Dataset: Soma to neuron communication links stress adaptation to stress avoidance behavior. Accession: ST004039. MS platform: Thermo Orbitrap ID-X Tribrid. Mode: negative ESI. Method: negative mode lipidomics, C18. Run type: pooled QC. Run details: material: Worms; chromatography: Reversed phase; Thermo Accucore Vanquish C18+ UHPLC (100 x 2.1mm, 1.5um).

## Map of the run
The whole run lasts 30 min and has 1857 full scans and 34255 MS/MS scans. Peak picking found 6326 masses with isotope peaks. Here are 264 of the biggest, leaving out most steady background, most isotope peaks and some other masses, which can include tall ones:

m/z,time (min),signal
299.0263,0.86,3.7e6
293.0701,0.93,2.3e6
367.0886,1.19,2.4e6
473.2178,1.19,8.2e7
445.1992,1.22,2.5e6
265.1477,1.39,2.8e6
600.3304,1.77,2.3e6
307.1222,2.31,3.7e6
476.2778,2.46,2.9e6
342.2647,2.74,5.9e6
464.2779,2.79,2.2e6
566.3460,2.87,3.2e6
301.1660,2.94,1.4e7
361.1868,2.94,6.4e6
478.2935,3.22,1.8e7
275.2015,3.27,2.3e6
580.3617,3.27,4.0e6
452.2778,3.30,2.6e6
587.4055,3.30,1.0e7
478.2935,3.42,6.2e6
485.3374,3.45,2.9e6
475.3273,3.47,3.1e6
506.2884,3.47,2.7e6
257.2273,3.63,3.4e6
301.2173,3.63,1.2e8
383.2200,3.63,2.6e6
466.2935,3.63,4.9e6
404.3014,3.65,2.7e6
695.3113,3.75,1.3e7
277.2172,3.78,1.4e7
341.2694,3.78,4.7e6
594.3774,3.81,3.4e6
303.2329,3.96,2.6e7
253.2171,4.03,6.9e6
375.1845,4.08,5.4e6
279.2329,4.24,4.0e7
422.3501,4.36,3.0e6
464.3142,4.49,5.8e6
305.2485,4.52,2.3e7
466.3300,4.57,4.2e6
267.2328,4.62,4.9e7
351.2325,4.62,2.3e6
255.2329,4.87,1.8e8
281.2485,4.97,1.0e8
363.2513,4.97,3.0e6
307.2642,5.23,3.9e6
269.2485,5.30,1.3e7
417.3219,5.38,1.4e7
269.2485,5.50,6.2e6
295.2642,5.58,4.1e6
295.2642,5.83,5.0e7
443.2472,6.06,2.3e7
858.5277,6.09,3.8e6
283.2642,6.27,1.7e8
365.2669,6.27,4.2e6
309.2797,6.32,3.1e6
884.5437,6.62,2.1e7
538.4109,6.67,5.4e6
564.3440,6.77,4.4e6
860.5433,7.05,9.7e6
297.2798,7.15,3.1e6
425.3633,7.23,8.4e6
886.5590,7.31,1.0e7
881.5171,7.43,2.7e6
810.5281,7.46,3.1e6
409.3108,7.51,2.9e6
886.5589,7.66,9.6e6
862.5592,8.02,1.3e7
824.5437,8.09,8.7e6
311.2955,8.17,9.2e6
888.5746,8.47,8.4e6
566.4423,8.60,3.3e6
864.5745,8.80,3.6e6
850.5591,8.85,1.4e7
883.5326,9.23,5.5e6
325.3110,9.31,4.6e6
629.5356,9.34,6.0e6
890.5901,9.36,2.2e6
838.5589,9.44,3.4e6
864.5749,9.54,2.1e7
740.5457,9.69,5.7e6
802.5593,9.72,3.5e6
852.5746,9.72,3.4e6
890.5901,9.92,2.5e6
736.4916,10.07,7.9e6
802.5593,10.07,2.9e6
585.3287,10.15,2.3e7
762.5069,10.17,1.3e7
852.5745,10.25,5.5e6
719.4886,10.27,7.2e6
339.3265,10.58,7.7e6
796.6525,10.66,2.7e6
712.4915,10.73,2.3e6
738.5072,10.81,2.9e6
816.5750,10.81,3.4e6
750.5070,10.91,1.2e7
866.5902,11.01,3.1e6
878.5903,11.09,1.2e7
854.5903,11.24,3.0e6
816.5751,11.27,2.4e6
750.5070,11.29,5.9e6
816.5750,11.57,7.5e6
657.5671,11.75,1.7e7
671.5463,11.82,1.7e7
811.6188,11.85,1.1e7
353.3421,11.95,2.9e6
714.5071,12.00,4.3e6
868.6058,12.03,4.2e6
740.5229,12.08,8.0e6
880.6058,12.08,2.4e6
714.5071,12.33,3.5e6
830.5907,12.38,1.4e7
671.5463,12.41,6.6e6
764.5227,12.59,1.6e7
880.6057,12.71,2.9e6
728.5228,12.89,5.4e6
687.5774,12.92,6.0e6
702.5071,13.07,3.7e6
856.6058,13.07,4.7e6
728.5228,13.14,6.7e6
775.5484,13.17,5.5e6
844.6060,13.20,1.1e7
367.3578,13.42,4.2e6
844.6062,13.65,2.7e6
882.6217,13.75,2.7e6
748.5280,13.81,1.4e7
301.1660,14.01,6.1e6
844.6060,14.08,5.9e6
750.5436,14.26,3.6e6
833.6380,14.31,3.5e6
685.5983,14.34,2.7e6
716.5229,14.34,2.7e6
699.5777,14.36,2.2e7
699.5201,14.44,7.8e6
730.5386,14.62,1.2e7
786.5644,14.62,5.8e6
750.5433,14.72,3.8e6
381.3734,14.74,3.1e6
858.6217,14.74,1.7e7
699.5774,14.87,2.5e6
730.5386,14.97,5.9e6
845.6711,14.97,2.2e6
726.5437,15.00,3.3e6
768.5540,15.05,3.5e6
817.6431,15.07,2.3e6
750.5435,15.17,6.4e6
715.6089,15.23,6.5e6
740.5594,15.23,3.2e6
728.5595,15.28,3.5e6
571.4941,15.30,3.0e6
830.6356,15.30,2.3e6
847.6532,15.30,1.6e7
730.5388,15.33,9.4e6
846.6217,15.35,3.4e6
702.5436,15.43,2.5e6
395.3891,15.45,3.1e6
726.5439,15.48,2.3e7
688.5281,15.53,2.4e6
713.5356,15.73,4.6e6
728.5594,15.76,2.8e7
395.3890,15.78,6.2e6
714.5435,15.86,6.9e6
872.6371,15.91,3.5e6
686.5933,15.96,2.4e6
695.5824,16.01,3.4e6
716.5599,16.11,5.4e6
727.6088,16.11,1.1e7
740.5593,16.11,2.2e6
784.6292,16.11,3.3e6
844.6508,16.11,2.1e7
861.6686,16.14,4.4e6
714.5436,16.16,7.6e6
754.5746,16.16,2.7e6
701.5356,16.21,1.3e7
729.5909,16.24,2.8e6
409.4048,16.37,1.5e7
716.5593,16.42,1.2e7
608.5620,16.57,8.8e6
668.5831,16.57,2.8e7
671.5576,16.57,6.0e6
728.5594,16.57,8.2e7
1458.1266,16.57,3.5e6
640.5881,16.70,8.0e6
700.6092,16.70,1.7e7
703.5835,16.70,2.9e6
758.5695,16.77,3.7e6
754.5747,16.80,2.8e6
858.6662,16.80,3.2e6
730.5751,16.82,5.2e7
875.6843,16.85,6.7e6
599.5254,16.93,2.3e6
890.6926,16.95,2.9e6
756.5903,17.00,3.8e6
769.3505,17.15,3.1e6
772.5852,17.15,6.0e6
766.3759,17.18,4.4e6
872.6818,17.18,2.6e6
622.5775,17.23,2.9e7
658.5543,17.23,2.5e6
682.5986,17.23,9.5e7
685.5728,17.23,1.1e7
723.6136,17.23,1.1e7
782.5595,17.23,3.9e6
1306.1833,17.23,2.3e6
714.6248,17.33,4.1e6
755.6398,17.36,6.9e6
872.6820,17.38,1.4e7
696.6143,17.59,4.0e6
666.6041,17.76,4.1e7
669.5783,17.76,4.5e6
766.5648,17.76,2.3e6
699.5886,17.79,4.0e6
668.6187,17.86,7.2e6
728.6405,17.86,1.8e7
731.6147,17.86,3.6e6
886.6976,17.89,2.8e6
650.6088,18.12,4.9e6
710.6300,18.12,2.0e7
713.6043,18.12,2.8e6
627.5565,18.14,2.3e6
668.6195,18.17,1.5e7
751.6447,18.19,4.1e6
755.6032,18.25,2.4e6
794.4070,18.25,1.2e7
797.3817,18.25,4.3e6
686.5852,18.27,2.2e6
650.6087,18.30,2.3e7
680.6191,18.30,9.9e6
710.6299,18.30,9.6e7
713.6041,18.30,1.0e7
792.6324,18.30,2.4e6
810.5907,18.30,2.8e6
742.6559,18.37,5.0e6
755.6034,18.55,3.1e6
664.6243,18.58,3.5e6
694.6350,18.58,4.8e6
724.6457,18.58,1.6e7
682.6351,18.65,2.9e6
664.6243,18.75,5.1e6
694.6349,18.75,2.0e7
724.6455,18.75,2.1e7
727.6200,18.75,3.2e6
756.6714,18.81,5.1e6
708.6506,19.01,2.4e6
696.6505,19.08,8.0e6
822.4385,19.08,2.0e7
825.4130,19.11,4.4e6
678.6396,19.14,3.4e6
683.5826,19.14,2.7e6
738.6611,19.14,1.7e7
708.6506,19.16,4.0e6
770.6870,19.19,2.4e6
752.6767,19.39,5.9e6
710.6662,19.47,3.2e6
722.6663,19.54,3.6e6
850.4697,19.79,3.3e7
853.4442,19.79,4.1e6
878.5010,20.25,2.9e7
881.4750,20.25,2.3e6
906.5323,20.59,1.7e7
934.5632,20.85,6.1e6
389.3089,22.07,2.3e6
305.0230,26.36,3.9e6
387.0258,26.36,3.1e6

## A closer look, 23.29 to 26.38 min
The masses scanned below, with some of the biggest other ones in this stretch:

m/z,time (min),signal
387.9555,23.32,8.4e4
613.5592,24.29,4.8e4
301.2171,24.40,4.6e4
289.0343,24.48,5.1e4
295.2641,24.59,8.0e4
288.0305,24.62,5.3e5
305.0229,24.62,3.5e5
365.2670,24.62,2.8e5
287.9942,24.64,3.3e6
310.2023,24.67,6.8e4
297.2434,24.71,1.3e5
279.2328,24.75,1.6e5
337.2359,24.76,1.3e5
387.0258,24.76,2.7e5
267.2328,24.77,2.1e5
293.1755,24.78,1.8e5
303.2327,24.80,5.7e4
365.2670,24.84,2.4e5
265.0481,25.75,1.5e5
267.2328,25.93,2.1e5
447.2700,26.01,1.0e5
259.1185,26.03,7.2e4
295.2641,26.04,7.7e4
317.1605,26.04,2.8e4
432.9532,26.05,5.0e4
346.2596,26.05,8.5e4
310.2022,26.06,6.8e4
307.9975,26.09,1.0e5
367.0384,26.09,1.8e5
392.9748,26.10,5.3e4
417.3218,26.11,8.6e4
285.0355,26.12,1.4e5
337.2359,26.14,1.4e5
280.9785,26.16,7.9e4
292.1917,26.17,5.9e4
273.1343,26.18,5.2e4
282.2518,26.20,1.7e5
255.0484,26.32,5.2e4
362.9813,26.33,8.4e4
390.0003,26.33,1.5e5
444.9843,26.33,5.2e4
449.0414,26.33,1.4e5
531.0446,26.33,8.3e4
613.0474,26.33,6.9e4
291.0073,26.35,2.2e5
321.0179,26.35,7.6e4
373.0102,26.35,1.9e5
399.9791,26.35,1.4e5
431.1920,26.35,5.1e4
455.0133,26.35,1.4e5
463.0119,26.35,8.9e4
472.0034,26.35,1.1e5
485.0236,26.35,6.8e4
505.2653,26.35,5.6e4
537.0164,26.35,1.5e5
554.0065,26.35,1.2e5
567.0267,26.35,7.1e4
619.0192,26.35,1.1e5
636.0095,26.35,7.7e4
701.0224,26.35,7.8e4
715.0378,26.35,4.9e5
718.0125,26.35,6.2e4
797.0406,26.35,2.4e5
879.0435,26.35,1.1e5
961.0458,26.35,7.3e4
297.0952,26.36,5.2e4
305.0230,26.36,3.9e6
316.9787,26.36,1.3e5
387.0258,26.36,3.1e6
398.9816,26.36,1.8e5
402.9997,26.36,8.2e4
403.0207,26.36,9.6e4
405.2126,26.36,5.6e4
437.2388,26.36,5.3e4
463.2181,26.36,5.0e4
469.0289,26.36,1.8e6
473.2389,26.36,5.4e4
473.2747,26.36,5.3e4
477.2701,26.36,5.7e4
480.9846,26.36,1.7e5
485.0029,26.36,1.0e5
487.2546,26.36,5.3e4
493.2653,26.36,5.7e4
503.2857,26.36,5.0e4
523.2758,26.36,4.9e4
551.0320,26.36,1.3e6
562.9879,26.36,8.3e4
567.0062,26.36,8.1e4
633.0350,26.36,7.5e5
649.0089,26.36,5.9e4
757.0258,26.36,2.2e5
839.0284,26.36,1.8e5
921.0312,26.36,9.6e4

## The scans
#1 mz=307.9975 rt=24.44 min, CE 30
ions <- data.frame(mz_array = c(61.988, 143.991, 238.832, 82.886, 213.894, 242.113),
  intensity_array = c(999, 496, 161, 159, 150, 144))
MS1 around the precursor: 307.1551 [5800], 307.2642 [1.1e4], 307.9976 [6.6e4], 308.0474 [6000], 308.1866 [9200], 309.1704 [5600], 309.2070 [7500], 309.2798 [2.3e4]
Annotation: Probably not a sample metabolite as such: salt cluster ion, C6H9NO9Na3-. Estimated probability 0.95.

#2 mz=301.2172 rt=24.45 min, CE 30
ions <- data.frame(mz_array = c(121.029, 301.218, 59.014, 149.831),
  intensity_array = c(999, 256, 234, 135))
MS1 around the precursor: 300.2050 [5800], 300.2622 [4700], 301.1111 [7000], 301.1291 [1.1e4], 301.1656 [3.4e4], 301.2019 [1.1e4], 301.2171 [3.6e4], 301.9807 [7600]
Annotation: Ion C20H29O2-, likely [M-H]- of C20H30O2; structure open. Estimated probability 0.75. The spectrum may be mixed.
Peaks: 59.014 = C2H3O2-; 121.029 = C7H5O2- (loss of C13H24); 301.218 = precursor

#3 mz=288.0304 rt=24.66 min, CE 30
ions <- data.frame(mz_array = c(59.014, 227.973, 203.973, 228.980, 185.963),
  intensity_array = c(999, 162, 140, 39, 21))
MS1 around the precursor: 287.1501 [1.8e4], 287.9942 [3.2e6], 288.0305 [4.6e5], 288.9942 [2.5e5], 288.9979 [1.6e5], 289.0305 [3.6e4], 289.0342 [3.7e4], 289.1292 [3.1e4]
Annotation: Candidate ion formulas, none certain: C7H15NO7PS- 0.09. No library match. The spectrum may be mixed.

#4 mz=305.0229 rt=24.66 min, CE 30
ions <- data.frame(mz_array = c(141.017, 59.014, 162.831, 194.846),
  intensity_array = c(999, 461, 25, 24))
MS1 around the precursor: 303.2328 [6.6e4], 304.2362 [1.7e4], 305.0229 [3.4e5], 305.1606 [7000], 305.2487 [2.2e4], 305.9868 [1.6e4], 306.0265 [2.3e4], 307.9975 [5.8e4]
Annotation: Probably not a sample metabolite as such: salt cluster ion, C8H12O8Na3-. This scan alone may not settle the call. Estimated probability 0.95.

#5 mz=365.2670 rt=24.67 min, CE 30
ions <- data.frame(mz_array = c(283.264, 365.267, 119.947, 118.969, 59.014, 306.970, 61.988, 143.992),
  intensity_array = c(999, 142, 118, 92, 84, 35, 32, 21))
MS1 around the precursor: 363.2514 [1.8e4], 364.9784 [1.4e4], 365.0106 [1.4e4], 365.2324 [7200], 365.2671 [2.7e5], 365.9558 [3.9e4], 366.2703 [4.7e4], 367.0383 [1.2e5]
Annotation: Tentative composition C20H38NaO4-. This ion alone may not settle the call. Estimated probability 0.72.
Peaks: 59.014 = C2H3O2-; 283.264 = C18H35O2- (loss of C2H3NaO2); 365.267 = precursor

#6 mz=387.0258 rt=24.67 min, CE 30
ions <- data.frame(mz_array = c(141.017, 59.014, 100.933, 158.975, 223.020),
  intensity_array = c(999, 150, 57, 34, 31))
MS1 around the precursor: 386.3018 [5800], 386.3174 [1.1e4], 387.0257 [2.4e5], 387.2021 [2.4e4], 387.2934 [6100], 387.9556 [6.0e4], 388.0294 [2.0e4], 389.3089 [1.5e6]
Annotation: Probably not a sample metabolite as such: salt cluster ion, C10H15O10Na4-. Estimated probability 0.86.

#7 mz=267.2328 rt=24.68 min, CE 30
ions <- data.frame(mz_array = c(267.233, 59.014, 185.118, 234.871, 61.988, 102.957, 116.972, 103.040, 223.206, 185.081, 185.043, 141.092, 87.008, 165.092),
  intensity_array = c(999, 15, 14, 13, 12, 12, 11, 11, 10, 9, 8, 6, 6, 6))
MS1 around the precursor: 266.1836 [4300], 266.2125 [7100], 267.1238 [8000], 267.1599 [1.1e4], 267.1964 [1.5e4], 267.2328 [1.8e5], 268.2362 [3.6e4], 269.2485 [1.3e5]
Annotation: Tentative composition C17H31O2-.

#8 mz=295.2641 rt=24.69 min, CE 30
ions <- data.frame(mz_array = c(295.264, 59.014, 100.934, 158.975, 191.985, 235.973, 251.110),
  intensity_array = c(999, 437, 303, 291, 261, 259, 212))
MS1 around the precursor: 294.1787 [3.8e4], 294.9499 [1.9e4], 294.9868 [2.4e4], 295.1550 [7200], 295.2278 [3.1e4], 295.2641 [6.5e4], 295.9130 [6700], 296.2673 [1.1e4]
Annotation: Tentative composition C19H35O2-. This scan alone may not settle the call. The spectrum may be mixed.

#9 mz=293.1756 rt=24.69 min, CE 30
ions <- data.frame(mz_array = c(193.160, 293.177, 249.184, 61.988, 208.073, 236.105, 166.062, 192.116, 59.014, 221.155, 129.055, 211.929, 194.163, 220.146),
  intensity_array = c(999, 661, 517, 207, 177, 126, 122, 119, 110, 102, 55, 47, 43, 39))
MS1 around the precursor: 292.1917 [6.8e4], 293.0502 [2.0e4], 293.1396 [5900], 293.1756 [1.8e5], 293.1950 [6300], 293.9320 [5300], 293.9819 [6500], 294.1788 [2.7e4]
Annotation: Composition C17H25O4-; not identified further. This scan alone may not settle the call. Estimated probability 0.98.
Peaks: 59.014 = C2H3O2-; 129.055 = C6H9O3- (loss of C11H16O); 192.116 = C12H16O2-•; 193.160 = C13H21O- (loss of C4H4O3); 221.155 = C14H21O2- (loss of C3H4O2); 236.105 = C13H16O4-•; 293.177 = precursor

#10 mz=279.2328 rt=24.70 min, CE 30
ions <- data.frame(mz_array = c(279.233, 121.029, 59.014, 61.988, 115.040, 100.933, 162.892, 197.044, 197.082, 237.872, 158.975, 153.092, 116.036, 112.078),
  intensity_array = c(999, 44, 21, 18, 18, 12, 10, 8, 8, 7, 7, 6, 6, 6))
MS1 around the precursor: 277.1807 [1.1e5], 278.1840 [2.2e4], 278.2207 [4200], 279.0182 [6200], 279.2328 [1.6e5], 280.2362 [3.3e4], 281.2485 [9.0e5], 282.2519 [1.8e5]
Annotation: Composition C18H31O2-; not identified further.

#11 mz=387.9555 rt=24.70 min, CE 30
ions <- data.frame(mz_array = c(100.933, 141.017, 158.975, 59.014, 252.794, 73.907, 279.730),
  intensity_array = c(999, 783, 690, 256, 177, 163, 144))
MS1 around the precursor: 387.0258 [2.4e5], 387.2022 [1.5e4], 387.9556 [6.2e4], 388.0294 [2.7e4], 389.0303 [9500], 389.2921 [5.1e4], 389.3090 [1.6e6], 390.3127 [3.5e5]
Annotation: Likely inorganic or metal-containing ion. This scan alone may not settle the call. Estimated probability 0.78. The spectrum may be mixed.

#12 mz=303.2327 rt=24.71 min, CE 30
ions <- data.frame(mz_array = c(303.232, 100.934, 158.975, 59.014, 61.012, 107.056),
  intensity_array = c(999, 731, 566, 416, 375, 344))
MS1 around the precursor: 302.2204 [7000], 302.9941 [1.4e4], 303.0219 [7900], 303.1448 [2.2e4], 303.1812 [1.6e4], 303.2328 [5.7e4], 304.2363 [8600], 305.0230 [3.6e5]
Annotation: Composition C20H31O2-; not identified further. This scan alone may not settle the call. Much of the strong signal is not assigned to this ion. The spectrum may be mixed.

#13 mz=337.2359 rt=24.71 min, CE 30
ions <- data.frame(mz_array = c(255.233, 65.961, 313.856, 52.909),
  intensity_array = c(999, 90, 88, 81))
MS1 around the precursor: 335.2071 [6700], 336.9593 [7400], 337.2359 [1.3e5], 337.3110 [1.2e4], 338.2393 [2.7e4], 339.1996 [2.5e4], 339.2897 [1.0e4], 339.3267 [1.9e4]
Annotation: Tentative composition C18H34NaO4-. This ion alone may not settle the call. Estimated probability 0.78.
Peaks: 255.233 = C16H31O2- (loss of C2H3NaO2)

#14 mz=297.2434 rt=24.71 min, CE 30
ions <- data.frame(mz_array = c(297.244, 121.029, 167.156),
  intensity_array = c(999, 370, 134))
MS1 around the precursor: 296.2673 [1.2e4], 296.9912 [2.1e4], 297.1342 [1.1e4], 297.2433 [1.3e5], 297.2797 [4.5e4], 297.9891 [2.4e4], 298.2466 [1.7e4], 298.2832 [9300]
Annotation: Composition C18H33O3-; not identified further. This scan alone may not settle the call. The spectrum may be mixed.

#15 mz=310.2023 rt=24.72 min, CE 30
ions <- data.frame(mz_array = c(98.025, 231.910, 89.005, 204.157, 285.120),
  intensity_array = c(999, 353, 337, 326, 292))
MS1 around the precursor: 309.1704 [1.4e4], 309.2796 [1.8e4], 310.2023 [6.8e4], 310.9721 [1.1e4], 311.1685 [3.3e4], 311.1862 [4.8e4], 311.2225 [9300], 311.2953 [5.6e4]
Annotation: Composition C17H28NO4-; not identified further. This scan alone may not settle the call. Much of the strong signal is not assigned to this ion.

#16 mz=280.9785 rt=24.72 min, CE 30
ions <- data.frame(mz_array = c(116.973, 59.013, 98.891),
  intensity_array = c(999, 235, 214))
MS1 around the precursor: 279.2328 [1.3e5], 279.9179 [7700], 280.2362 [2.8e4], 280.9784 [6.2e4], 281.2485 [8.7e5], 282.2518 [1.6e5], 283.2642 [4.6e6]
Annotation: Probably not a sample metabolite as such: salt cluster ion, C6H9O6ClNa3-. This scan alone may not settle the call. Estimated probability 0.93. The spectrum may be mixed.

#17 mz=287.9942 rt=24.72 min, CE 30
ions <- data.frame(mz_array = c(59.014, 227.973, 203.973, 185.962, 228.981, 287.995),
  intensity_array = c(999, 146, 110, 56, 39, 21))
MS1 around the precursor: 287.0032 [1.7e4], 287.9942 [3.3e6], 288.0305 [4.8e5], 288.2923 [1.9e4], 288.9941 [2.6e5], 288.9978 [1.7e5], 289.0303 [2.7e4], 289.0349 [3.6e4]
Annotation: Losses from the precursor: C2H4O2 to 227.973. Candidate ion formulas, none certain: C8H8N3O5P2- 0.66; C6H11NO8PS- 0.12. The first would be C8H9N3O5P2 as [M-H]-. If C8H8N3O5P2-: assigned product ions: 227.973 C6H4N3O3P2-, 203.973 C4H4N3O3P2-, 59.014 C2H3O2-. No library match.

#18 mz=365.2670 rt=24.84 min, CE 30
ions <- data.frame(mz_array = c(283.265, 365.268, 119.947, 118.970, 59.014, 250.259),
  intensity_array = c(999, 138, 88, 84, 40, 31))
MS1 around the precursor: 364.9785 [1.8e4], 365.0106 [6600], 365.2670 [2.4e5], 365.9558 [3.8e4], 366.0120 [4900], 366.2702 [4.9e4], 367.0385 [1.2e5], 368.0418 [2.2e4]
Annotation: Composition C20H38NaO4-; not identified further. This ion alone may not settle the call. Estimated probability 0.92.
Peaks: 283.265 = C18H35O2- (loss of C2H3NaO2); 365.268 = precursor

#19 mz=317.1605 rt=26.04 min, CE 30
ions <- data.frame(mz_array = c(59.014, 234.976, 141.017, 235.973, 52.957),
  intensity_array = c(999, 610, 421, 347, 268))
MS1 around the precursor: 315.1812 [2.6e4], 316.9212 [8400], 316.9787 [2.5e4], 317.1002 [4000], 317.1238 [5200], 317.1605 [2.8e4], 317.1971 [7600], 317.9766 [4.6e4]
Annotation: Tentative composition C15H25O7-. This scan alone may not settle the call. Much of the strong signal is not assigned to this ion. The spectrum may be mixed.

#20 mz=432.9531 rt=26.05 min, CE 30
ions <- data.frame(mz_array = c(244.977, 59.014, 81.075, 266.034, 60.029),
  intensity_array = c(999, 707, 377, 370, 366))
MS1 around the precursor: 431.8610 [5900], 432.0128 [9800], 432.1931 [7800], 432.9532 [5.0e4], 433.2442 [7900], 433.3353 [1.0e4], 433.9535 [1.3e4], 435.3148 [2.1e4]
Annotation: Likely inorganic or metal-containing ion. This scan alone may not settle the call. Estimated probability 0.78.

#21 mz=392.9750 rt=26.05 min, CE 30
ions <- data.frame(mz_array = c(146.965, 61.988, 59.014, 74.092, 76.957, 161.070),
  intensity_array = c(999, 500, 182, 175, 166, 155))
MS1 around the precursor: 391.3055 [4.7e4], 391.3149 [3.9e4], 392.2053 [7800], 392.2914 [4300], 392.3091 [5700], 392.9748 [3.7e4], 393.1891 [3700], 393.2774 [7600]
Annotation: Probably not a sample metabolite as such: salt cluster ion, C6H9N2O12Na4-. Estimated probability 0.94.

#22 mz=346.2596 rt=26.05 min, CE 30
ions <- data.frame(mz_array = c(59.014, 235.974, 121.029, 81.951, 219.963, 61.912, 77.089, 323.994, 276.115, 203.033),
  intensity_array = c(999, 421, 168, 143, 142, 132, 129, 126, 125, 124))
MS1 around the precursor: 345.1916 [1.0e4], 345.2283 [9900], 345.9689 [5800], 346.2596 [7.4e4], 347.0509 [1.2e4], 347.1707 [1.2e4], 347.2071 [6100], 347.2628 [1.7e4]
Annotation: Composition C18H36NO5-; not identified further. Much of the strong signal is not assigned to this ion.

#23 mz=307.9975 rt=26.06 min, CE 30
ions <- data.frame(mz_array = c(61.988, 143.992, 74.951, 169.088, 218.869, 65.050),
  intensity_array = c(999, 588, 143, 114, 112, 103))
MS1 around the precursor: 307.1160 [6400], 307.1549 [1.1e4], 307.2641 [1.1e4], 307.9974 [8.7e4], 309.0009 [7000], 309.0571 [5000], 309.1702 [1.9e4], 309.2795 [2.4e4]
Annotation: Probably not a sample metabolite as such: salt cluster ion, C6H9NO9Na3-. Estimated probability 0.95.

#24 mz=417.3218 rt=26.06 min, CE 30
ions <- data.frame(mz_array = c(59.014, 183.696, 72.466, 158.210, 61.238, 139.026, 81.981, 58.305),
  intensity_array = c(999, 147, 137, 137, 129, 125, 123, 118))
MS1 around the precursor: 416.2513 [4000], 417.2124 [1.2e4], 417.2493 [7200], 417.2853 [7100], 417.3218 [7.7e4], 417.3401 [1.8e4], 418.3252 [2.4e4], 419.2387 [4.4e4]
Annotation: Composition C23H45O6-; not identified further. Estimated probability 0.94.
Peaks: 59.014 = C2H3O2-

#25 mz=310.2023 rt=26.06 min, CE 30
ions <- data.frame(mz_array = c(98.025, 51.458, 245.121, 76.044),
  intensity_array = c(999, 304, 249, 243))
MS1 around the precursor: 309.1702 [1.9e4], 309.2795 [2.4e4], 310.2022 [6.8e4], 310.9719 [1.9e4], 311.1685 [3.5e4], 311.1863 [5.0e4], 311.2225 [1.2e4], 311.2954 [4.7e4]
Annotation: Tentative composition C17H28NO4-. Estimated probability 0.64.
Peaks: 98.025 = C4H4NO2-

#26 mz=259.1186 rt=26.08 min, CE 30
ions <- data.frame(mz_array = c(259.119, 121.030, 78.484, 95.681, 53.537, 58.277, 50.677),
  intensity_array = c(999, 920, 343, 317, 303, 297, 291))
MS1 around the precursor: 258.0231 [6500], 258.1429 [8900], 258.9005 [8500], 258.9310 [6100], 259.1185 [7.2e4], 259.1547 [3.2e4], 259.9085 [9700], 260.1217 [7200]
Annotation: Composition C12H19O6-; not identified further. This scan alone may not settle the call.

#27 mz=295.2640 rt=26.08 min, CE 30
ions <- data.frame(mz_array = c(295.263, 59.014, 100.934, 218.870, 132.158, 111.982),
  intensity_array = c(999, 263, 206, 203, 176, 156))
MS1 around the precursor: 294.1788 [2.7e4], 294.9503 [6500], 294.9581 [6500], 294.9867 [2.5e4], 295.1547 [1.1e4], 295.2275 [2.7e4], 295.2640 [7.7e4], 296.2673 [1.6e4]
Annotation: Tentative composition C19H35O2-. The spectrum may be mixed.

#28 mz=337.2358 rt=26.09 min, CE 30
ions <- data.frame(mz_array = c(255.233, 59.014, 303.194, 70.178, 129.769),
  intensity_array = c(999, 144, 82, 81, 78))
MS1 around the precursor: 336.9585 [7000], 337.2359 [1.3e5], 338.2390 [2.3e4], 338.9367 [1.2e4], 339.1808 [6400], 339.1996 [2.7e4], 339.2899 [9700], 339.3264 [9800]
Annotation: Ion C18H34NaO4-, likely [M-H+HCOONa]- of C17H34O2; structure open. This ion alone may not settle the call. Estimated probability 0.71.
Peaks: 59.014 = C2H3O2-; 255.233 = C16H31O2- (loss of C2H3NaO2)

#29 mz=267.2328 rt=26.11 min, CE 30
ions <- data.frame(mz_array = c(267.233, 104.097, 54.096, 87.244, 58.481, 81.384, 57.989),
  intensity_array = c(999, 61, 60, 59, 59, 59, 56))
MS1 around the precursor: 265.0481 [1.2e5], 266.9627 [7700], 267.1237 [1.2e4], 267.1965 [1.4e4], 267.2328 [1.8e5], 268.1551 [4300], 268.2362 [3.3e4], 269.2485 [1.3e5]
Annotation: Tentative composition C17H31O2-. This scan alone may not settle the call.

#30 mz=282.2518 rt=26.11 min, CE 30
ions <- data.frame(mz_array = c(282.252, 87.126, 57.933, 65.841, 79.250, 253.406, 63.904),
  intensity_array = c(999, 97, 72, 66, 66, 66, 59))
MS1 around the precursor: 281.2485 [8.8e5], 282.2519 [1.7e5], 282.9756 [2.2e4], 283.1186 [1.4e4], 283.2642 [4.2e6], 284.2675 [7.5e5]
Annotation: Tentative composition C18H33O2-. What was isolated is the M+1 isotope of that ion.

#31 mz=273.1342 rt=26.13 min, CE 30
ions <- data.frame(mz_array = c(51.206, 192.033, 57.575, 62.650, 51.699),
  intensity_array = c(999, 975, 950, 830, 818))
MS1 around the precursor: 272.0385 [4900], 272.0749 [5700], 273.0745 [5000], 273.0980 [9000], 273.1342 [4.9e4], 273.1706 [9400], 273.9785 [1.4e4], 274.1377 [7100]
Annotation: Tentative composition C13H21O6-. This scan alone may not settle the call. Much of the strong signal is not assigned to this ion.

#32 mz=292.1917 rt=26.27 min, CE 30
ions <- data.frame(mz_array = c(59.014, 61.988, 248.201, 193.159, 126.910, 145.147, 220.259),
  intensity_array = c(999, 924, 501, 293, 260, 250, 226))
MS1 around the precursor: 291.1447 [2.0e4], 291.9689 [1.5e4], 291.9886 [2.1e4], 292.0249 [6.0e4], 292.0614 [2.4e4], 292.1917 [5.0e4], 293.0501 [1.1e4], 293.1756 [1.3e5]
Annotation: Tentative composition C17H26NO3-. This scan alone may not settle the call. Estimated probability 0.86. The spectrum may be mixed.
Peaks: 59.014 = C2H3O2-; 193.159 = C13H21O- (loss of C4H5NO2); 248.201 = C16H26NO- (loss of CO2)

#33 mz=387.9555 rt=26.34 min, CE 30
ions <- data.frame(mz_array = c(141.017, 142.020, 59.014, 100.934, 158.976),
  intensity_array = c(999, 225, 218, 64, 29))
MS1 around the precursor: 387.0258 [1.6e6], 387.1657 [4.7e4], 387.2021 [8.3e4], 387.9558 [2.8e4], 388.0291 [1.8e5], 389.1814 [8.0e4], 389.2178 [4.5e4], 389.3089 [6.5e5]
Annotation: Likely inorganic or metal-containing ion. This scan alone may not settle the call. Estimated probability 0.78. The spectrum may be mixed.

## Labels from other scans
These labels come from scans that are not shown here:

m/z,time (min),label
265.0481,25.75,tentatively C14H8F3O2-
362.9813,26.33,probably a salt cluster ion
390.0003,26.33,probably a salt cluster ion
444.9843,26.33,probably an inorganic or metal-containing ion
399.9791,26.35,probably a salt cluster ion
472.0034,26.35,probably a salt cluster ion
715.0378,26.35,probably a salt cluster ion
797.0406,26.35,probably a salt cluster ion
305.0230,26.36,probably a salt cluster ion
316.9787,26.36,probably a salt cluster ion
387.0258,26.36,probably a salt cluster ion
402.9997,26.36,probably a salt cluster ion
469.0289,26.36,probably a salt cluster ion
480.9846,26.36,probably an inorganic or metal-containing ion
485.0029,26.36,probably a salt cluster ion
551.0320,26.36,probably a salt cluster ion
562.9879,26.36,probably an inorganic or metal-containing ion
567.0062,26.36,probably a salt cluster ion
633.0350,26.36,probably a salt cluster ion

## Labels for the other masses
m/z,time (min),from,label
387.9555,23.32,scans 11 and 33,probably an inorganic or metal-containing ion
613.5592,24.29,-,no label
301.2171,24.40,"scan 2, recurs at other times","probably C20H30O2 [M-H]- (the spectrum may be mixed) (perhaps background, or a peak's tail)"
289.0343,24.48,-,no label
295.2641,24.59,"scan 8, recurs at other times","tentatively C19H35O2- (the spectrum may be mixed) (perhaps background, or a peak's tail)"
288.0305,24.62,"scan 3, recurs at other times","no label (perhaps background, or a peak's tail)"
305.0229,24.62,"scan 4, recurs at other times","probably a salt cluster ion (perhaps background, or a peak's tail)"
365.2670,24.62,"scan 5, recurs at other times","tentatively C20H38NaO4- (perhaps background, or a peak's tail)"
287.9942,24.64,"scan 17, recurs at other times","no label (perhaps background, or a peak's tail)"
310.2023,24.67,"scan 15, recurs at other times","probably C17H28NO4- (the spectrum may be mixed) (perhaps background, or a peak's tail)"
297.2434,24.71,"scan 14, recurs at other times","probably C18H33O3- (the spectrum may be mixed) (perhaps background, or a peak's tail)"
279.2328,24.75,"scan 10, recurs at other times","probably C18H31O2- (perhaps background, or a peak's tail)"
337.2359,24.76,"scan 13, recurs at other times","tentatively C18H34NaO4- (perhaps background, or a peak's tail)"
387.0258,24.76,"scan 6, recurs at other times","probably a salt cluster ion (perhaps background, or a peak's tail)"
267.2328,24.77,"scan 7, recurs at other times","tentatively C17H31O2- (perhaps background, or a peak's tail)"
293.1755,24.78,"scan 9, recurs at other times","probably C17H25O4- (perhaps background, or a peak's tail)"
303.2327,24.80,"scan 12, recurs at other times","probably C20H31O2- (the spectrum may be mixed) (perhaps background, or a peak's tail)"
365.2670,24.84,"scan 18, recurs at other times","probably C20H38NaO4- (perhaps background, or a peak's tail)"
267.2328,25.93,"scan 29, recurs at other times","tentatively C17H31O2- (perhaps background, or a peak's tail)"
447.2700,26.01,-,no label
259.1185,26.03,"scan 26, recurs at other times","probably C12H19O6- (perhaps background, or a peak's tail)"
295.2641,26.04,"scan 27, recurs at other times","tentatively C19H35O2- (the spectrum may be mixed) (perhaps background, or a peak's tail)"
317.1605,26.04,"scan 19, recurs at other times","tentatively C15H25O7- (the spectrum may be mixed) (perhaps background, or a peak's tail)"
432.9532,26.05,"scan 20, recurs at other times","probably an inorganic or metal-containing ion (perhaps background, or a peak's tail)"
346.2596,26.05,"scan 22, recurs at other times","probably C18H36NO5- (the spectrum may be mixed) (perhaps background, or a peak's tail)"
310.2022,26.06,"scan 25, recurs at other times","tentatively C17H28NO4- (perhaps background, or a peak's tail)"
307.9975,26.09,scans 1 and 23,probably a salt cluster ion
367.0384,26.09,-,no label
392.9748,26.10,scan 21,probably a salt cluster ion
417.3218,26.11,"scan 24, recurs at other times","C23H45O6- (perhaps background, or a peak's tail)"
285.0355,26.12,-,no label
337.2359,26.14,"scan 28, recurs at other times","probably C17H34O2 [M-H+HCOONa]- (perhaps background, or a peak's tail)"
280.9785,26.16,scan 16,probably a salt cluster ion
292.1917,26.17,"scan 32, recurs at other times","tentatively C17H26NO3- (the spectrum may be mixed) (perhaps background, or a peak's tail)"
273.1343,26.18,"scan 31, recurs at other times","tentatively C13H21O6- (the spectrum may be mixed) (perhaps background, or a peak's tail)"
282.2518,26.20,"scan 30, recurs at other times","perhaps an isotope peak of C18H33O2- (perhaps background, or a peak's tail)"
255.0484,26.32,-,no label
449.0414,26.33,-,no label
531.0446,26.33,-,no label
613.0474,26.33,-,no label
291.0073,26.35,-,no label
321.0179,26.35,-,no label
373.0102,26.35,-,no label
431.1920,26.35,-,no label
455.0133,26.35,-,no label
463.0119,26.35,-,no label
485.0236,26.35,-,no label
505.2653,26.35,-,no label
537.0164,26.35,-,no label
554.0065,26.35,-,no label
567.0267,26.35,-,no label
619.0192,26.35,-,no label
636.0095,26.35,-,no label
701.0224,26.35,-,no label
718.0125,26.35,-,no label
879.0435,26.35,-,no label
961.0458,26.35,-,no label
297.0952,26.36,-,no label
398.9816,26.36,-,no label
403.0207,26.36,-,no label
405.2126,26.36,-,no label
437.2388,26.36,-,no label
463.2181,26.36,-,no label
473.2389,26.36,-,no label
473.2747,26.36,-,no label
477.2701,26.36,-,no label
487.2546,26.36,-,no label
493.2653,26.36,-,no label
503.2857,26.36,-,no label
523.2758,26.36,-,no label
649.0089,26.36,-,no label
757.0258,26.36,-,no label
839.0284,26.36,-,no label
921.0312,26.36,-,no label